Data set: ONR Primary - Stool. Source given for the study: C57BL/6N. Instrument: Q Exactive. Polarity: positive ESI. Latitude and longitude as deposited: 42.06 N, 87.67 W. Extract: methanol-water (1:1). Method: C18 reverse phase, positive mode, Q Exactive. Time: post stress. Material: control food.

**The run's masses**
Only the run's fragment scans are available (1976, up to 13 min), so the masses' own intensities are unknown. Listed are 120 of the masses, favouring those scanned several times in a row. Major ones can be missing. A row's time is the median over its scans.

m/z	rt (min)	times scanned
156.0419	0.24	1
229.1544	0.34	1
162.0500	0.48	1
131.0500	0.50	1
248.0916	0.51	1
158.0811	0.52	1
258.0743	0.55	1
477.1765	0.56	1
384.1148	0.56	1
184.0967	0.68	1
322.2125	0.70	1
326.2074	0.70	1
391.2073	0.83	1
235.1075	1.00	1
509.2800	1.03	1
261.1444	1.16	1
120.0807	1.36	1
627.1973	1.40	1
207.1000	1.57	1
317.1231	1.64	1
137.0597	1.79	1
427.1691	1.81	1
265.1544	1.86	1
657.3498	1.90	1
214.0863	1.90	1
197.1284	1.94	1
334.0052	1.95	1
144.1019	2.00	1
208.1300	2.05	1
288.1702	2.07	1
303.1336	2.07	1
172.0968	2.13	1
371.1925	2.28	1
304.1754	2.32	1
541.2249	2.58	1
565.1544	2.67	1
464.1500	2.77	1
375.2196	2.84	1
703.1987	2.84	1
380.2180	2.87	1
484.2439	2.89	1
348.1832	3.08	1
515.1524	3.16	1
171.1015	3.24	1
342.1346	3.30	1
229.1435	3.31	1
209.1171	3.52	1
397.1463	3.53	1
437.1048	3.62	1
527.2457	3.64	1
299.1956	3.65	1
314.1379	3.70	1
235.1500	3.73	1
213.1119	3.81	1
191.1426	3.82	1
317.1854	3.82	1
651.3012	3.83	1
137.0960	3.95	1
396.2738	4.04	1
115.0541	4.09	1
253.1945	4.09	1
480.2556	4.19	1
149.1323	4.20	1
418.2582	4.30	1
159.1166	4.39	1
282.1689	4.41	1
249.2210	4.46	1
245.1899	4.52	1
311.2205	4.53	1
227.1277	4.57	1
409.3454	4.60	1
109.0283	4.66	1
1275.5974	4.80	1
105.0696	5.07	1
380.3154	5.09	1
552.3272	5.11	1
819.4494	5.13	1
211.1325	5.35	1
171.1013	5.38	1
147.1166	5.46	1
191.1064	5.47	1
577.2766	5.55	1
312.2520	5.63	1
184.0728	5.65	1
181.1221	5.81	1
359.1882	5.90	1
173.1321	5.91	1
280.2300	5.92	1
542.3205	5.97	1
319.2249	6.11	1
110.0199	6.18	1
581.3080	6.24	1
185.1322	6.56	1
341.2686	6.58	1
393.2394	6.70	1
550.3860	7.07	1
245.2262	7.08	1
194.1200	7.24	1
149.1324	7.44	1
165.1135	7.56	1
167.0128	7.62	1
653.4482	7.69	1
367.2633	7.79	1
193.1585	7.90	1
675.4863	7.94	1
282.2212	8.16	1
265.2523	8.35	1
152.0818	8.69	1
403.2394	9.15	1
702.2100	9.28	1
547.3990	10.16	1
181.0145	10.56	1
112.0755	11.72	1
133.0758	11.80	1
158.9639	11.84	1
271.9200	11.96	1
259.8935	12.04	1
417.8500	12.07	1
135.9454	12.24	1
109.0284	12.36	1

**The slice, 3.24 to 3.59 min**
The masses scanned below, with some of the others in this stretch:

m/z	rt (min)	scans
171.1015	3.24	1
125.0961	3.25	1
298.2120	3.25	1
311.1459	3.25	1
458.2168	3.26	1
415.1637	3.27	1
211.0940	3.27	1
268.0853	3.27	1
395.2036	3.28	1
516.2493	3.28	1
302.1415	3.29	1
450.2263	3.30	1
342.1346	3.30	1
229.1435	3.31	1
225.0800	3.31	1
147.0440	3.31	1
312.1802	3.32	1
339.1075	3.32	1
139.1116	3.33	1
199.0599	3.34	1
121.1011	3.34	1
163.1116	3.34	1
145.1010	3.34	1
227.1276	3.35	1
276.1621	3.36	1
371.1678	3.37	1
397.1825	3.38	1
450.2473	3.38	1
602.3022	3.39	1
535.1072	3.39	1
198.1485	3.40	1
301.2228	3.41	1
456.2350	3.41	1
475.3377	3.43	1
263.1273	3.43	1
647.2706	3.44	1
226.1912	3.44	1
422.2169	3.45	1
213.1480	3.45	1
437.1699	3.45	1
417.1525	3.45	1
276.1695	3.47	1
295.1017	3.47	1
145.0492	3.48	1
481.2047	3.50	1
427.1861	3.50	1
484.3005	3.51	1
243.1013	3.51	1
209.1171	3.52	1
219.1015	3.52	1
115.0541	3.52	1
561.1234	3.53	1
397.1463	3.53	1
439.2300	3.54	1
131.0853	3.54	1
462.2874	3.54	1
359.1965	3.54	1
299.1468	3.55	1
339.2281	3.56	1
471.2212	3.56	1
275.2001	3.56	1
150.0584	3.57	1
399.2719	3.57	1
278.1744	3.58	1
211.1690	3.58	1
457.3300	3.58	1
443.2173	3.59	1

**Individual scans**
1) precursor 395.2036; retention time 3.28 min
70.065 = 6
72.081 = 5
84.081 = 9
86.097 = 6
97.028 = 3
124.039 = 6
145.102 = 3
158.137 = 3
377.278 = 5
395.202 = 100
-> Fragments with one fitting formula: 145.102 C11H13+, 124.039 C6H6NO2+, 97.028 C5H5O2+, 86.097 C5H12N+, 84.081 C5H10N+, 72.081 C4H10N+, 70.065 C4H8N+.

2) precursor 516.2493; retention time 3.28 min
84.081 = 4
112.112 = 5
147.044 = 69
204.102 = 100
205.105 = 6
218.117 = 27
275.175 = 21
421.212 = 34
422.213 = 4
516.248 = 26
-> Tentative formulas, best first: C25H39N3NaO5S+ 0.15; C30H34N3O5+ 0.10.

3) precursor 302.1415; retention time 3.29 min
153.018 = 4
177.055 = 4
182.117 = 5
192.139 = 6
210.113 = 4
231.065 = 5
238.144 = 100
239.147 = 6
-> Best ion formula, uncertain: C14H24NO4S+. This ion alone may not settle the call. (p = 0.74).
Peak assignments: 182.117 C10H16NO2+; 192.139 C12H18NO+; 238.144 C13H20NO3+ loss of CH4OS

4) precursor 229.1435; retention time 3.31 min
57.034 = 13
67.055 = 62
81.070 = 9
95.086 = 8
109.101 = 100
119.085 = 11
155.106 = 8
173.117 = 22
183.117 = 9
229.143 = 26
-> C12H21O4+; most likely C12H20O4 as [M+H]+. No structure assigned. (p = 0.95).
Peak assignments: 57.034 C3H5O+; 67.055 C5H7+; 81.070 C6H9+; 95.086 C7H11+; 109.101 C8H13+; 119.085 C9H11+; 155.106 C9H15O2+ loss of C3H6O2; 173.117 C9H17O3+ loss of C3H4O; 229.143 C12H21O4+ (precursor)

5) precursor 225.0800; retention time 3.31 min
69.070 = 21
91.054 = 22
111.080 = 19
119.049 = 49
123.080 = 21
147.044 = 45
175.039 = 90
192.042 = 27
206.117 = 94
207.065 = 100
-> Fragments with one fitting formula: 123.080 C8H11O+, 111.080 C7H11O+, 91.054 C7H7+, 69.070 C5H9+.

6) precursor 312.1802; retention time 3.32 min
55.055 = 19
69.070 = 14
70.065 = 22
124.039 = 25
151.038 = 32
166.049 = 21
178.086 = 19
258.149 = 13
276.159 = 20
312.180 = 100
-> Composition C16H26NO5+; not identified further. (p = 0.95).
Peak assignments: 55.055 C4H7+; 69.070 C5H9+; 70.065 C4H8N+; 124.039 C6H6NO2+; 151.038 C8H7O3+; 166.049 C8H8NO3+; 178.086 C10H12NO2+; 258.149 C16H20NO2+ loss of 3 H2O; 276.159 C16H22NO3+ loss of 2 H2O; 312.180 C16H26NO5+ (precursor)

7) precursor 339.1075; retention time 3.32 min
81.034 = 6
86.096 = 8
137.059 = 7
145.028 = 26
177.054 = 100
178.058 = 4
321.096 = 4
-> [M+H-H2O]+ of C16H20O9; a weak lead is HY-N2723, COc1cc(C=CC(=O)OCC2OC(O)C(O)C(O)C2O)ccc1O or something close to it. (p = 0.50).
Candidates for C16H20O9 [M+H-H2O]+, with the chance of each: HY-N2723, COc1cc(C=CC(=O)OCC2OC(O)C(O)C(O)C2O)ccc1O: 0.19; Feruloyl Hexoside, COc1cc(C=CC(=O)OC2OC(CO)C(O)C(O)C2O)ccc1O: 0.14; other: 0.67
Peak assignments: 81.034 C5H5O+; 137.059 C8H9O2+; 145.028 C9H5O2+; 177.054 C10H9O3+; 321.096 C16H17O7+ loss of H2O

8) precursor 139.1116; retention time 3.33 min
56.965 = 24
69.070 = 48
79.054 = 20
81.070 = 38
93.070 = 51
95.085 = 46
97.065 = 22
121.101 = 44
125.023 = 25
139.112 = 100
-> Composition C9H15O+; not identified further. (p = 1.00).
Peak assignments: 69.070 C5H9+ loss of C4H6O; 79.054 C6H7+ loss of C3H8O; 81.070 C6H9+ loss of C3H6O; 93.070 C7H9+ loss of C2H6O; 95.085 C7H11+ loss of C2H4O; 97.065 C6H9O+ loss of C3H6; 121.101 C9H13+ loss of H2O; 139.112 C9H15O+ (precursor)

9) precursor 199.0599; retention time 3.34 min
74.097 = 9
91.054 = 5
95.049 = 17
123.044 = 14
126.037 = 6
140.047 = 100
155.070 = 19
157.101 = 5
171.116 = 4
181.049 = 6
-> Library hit: Syringic acid; C9H10O5; [M+H]+; COc1cc(C(=O)O)cc(OC)c1O.
Peak assignments: 95.049 C6H7O+; 123.044 C7H7O2+ loss of C2H4O3; 140.047 C7H8O3+•; 155.070 C8H11O3+ loss of CO2; 181.049 C9H9O4+ loss of H2O

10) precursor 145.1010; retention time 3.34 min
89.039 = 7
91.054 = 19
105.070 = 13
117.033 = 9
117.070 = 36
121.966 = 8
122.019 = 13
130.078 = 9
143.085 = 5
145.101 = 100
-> Composition C11H13+; not identified further. (p = 1.00).
Candidates for C11H14O [M+H-H2O]+, with the chance of each: 4-methyl-1,2,3,4-tetrahydronaphthalen-1-ol, CC1CCC(O)c2ccccc21: 0.04; 1-methyl-3,4-dihydro-2H-naphthalen-1-ol, CC1(O)CCCc2ccccc21: 0.04; 2,2-dimethyl-1,3-dihydroinden-1-ol, CC1(C)Cc2ccccc2C1O: 0.03; other: 0.89
Peak assignments: 89.039 C7H5+ loss of C4H8; 91.054 C7H7+ loss of C4H6; 105.070 C8H9+ loss of C3H4; 117.070 C9H9+ loss of C2H4; 130.078 C10H10+•; 145.101 C11H13+ (precursor)

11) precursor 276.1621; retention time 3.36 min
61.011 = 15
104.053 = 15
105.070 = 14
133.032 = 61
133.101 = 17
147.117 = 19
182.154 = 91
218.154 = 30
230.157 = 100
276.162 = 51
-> Precursor ion composition C13H26NO3S+; no structure assigned.
Peak assignments: 61.011 C2H5S+; 104.053 C4H10NS+; 105.070 C8H9+; 133.032 C5H9O2S+; 133.101 C10H13+; 147.117 C11H15+; 182.154 C11H20NO+ loss of C2H6O2S; 230.157 C12H24NOS+ loss of CH2O2; 276.162 C13H26NO3S+ (precursor)

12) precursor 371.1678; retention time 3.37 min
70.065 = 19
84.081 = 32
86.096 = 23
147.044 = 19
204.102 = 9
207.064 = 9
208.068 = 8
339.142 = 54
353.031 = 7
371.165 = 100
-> Neutral losses: CH4O to 339.142. Fragments with one fitting formula: 86.096 C5H12N+, 84.081 C5H10N+, 70.065 C4H8N+.

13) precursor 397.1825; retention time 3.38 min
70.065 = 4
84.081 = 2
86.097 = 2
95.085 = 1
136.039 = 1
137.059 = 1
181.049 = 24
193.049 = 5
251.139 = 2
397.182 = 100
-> Fragments with one fitting formula: 86.097 C5H12N+, 84.081 C5H10N+, 70.065 C4H8N+.

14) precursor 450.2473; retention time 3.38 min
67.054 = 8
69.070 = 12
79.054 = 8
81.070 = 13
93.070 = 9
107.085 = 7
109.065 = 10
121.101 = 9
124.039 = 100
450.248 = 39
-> Best ion formula, uncertain: C24H36NO7+. (p = 0.53).
Peak assignments: 67.054 C5H7+; 69.070 C5H9+; 79.054 C6H7+; 81.070 C6H9+; 93.070 C7H9+; 107.085 C8H11+; 109.065 C7H9O+; 121.101 C9H13+; 124.039 C6H6NO2+; 450.248 C24H36NO7+ (precursor)

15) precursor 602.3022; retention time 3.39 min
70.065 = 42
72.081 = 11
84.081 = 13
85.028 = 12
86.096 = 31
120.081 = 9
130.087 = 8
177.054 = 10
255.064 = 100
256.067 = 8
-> Fragments with one fitting formula: 130.087 C6H12NO2+, 120.081 C8H10N+, 86.096 C5H12N+, 85.028 C4H5O2+, 84.081 C5H10N+, 72.081 C4H10N+, 70.065 C4H8N+.

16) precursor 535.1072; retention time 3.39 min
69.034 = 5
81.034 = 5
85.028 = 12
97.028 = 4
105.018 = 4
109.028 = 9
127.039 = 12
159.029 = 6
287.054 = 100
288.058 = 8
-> [M+H]+ of C24H22O14; probably UNII-Y21Y84KXUM, O=C(O)CC(=O)OCC1OC(Oc2c(-c3ccc(O)cc3)oc3cc(O)cc(O)c3c2=O)C(O)C(O)C1O or a near isomer. (p = 0.76). Class: Flavonoids.
Peak assignments: 69.034 C4H5O+; 81.034 C5H5O+; 85.028 C4H5O2+; 109.028 C6H5O2+; 127.039 C6H7O3+; 159.029 C6H7O5+; 287.054 C15H11O6+

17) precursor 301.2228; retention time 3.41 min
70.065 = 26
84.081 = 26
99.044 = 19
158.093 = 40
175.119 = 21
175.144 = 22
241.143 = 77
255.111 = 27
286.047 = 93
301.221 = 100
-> C14H29N4O3+; most likely C14H28N4O3 as [M+H]+. No structure assigned. (p = 0.95).
Peak assignments: 70.065 C4H8N+; 84.081 C5H10N+; 99.044 C5H7O2+; 158.093 C6H12N3O2+; 175.119 C6H15N4O2+; 175.144 C8H19N2O2+; 301.221 C14H29N4O3+ (precursor)

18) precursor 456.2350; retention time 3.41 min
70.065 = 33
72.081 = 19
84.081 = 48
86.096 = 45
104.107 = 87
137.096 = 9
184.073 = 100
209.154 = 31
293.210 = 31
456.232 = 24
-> Tentative formulas, best first: C19H39NO9P+ 0.75; C24H35NNaO6+ 0.21. Assuming C19H39NO9P+: fragments: 293.210 C18H29O3+, 209.154 C13H21O2+, 184.073 C5H15NO4P+, 137.096 C9H13O+, 104.107 C5H14NO+, 86.096 C5H12N+, 84.081 C5H10N+, 72.081 C4H10N+, 70.065 C4H8N+.

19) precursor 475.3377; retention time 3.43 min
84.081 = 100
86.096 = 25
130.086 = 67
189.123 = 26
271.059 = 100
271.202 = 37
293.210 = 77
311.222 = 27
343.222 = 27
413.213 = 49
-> Best ion formula, uncertain: C24H47N2O7+. This ion alone may not settle the call. (p = 0.54).
Peak assignments: 84.081 C5H10N+; 86.096 C5H12N+; 130.086 C6H12NO2+; 189.123 C8H17N2O3+; 271.202 C14H27N2O3+; 311.222 C18H31O4+; 343.222 C17H31N2O5+

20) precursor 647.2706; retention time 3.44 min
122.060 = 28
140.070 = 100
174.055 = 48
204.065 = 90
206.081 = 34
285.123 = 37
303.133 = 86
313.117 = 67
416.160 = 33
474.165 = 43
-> C34H39N4O9+; most likely C34H38N4O9 as [M+H]+. No structure assigned. (p = 0.81). Class: Tetrapyrroles and derivatives.
Candidates for C34H38N4O9 [M+H]+, with the chance of each: COC(=O)C1C(=O)c2c([nH]c(Cc3[nH]c(C=O)c(C)c3CCO)c2C)C1c1[nH]c(C=C2NC(=O)C(CO)=C2C)c(C)c1CCC(=O)O (in silico): 0.15; other: 0.85
Peak assignments: 122.060 C7H8NO+; 140.070 C7H10NO2+; 174.055 C10H8NO2+; 204.065 C11H10NO3+; 206.081 C11H12NO3+; 285.123 C16H17N2O3+; 303.133 C16H19N2O4+; 313.117 C17H17N2O4+; 416.160 C24H22N3O4+; 474.165 C26H24N3O6+

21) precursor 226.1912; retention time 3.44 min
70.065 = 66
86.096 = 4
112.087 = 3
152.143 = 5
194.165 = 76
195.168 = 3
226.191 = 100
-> C12H24N3O+; most likely C12H23N3O as [M+H]+. No structure assigned. (p = 0.94).
Peak assignments: 70.065 C4H8N+; 86.096 C5H12N+; 152.143 C10H18N+ loss of C2H6N2O; 194.165 C11H20N3+ loss of CH4O; 226.191 C12H24N3O+ (precursor)

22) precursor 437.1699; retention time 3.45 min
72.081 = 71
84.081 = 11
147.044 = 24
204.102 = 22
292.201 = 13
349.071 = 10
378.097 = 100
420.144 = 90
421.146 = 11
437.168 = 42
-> Best ion formula, uncertain: C24H25N2O6+. A better scan would help confirm this. (p = 0.80).
Peak assignments: 72.081 C4H10N+; 84.081 C5H10N+; 147.044 C9H7O2+; 204.102 C12H14NO2+; 349.071 C20H13O6+ loss of C4H12N2; 378.097 C21H16NO6+ loss of C3H9N; 420.144 C24H22NO6+ loss of NH3; 437.168 C24H25N2O6+ (precursor)

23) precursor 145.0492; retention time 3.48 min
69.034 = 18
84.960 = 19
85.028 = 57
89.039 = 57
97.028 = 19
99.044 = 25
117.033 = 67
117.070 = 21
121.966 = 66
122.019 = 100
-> Best ion formula, uncertain: C6H9O4+. A better scan would help confirm this. Some main peaks are unassigned, so the spectrum may be mixed.

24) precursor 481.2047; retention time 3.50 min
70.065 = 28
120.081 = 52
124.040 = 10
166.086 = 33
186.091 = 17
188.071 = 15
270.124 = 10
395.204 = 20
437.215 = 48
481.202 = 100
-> Likely metal adduct ion. (p = 0.54)

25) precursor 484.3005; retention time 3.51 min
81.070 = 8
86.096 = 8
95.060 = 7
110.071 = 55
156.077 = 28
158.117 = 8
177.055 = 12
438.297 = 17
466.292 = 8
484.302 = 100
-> C24H42N3O7+; most likely C24H41N3O7 as [M+H]+. No structure assigned. (p = 0.79).
Peak assignments: 81.070 C6H9+; 86.096 C5H12N+; 95.060 C5H7N2+; 110.071 C5H8N3+; 156.077 C6H10N3O2+; 158.117 C8H16NO2+; 177.055 C10H9O3+; 438.297 C23H40N3O5+ loss of CH2O2; 466.292 C24H40N3O6+ loss of H2O; 484.302 C24H42N3O7+ (precursor)

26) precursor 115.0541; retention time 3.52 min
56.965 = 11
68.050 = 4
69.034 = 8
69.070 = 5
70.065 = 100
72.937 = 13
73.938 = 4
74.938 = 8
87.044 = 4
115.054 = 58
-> Unknown.

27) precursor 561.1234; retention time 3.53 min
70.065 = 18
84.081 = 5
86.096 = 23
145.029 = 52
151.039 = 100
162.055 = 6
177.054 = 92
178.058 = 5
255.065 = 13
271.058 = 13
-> Tentative formulas, best first: C18H31N2O14P2+ 0.14. Fragments with one fitting formula: 86.096 C5H12N+, 84.081 C5H10N+, 70.065 C4H8N+.

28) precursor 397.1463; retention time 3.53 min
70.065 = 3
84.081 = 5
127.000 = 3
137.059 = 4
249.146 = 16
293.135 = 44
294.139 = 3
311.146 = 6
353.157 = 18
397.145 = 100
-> Neutral losses: CO2 to 353.157, C3H2O3 to 311.146. Fragments with one fitting formula: 84.081 C5H10N+, 70.065 C4H8N+.

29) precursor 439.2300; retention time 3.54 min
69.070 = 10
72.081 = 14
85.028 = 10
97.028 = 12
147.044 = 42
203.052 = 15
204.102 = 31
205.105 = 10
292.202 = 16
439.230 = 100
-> Fragments with one fitting formula: 97.028 C5H5O2+, 85.028 C4H5O2+, 72.081 C4H10N+, 69.070 C5H9+.

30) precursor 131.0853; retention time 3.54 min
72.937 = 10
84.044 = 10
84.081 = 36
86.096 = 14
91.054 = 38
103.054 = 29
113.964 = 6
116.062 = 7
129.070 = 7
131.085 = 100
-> Neutral losses: C2H4 to 103.054. Fragments with one fitting formula: 129.070 C10H9+, 103.054 C8H7+, 91.054 C7H7+.

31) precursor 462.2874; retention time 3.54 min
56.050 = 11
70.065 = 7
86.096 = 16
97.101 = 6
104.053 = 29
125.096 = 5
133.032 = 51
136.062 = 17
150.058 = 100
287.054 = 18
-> Best ion formula, uncertain: C23H44NO6S+. (p = 0.72).
Peak assignments: 56.050 C3H6N+; 70.065 C4H8N+; 86.096 C5H12N+; 97.101 C7H13+; 104.053 C4H10NS+; 125.096 C8H13O+; 133.032 C5H9O2S+; 150.058 C5H12NO2S+

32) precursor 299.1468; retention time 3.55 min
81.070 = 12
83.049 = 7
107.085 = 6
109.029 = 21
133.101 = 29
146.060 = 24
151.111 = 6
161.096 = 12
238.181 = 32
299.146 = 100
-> Fragments with one fitting formula: 151.111 C10H15O+, 133.101 C10H13+, 107.085 C8H11+, 83.049 C5H7O+, 81.070 C6H9+.

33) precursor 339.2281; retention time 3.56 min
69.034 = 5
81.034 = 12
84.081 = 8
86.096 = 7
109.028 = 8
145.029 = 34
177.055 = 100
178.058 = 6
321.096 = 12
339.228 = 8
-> Best ion formula, uncertain: C18H31N2O4+. A better scan would help confirm this. (p = 0.74).
Peak assignments: 69.034 C4H5O+; 81.034 C5H5O+; 84.081 C5H10N+; 86.096 C5H12N+; 109.028 C6H5O2+; 145.029 C9H5O2+; 177.055 C10H9O3+; 339.228 C18H31N2O4+ (precursor)

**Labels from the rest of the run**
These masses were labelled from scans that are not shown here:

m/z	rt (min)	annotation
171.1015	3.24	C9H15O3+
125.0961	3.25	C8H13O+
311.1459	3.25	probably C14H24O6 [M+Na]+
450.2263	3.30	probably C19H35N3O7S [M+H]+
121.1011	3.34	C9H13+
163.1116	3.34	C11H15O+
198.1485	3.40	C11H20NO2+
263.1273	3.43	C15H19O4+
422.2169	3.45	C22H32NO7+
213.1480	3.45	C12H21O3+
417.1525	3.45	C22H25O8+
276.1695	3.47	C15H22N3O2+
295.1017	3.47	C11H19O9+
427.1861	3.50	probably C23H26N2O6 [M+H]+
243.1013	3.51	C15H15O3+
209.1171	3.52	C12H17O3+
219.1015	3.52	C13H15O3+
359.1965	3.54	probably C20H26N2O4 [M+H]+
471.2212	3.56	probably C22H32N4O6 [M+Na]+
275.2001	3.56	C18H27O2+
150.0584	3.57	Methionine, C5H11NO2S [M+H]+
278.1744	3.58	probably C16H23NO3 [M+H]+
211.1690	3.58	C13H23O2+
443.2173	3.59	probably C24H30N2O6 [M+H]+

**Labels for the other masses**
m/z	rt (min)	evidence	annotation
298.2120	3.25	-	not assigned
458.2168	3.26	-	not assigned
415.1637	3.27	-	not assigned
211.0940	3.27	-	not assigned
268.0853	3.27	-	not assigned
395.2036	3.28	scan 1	not assigned
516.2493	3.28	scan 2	not assigned
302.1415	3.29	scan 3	tentatively C14H24NO4S+
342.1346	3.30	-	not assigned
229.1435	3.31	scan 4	probably C12H20O4 [M+H]+
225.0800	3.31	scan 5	not assigned
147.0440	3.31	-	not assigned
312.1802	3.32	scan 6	C16H26NO5+
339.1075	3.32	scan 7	tentatively HY-N2723 or an isomer, C16H20O9 [M+H-H2O]+
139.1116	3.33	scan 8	C9H15O+
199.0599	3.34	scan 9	putatively Syringic acid, C9H10O5 [M+H]+
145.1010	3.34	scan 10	C11H13+
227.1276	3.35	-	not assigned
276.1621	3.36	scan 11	C13H26NO3S+
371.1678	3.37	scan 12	not assigned
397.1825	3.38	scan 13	not assigned
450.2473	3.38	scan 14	tentatively C24H36NO7+
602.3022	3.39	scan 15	not assigned
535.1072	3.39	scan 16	likely UNII-Y21Y84KXUM or an isomer, C24H22O14 [M+H]+
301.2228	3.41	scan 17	probably C14H28N4O3 [M+H]+
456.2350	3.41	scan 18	not assigned
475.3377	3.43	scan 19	tentatively C24H47N2O7+
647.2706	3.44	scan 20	probably C34H38N4O9 [M+H]+
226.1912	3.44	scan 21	probably C12H23N3O [M+H]+
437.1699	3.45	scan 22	tentatively C24H25N2O6+
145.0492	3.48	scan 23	tentatively C6H9O4+ (the spectrum may be mixed)
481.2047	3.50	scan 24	probably a metal adduct ion
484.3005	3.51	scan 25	probably C24H41N3O7 [M+H]+
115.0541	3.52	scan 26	not assigned
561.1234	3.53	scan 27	not assigned
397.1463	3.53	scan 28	not assigned
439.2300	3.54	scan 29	not assigned
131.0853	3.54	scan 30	not assigned
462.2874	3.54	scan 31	tentatively C23H44NO6S+
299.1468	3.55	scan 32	not assigned
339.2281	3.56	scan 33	tentatively C18H31N2O4+
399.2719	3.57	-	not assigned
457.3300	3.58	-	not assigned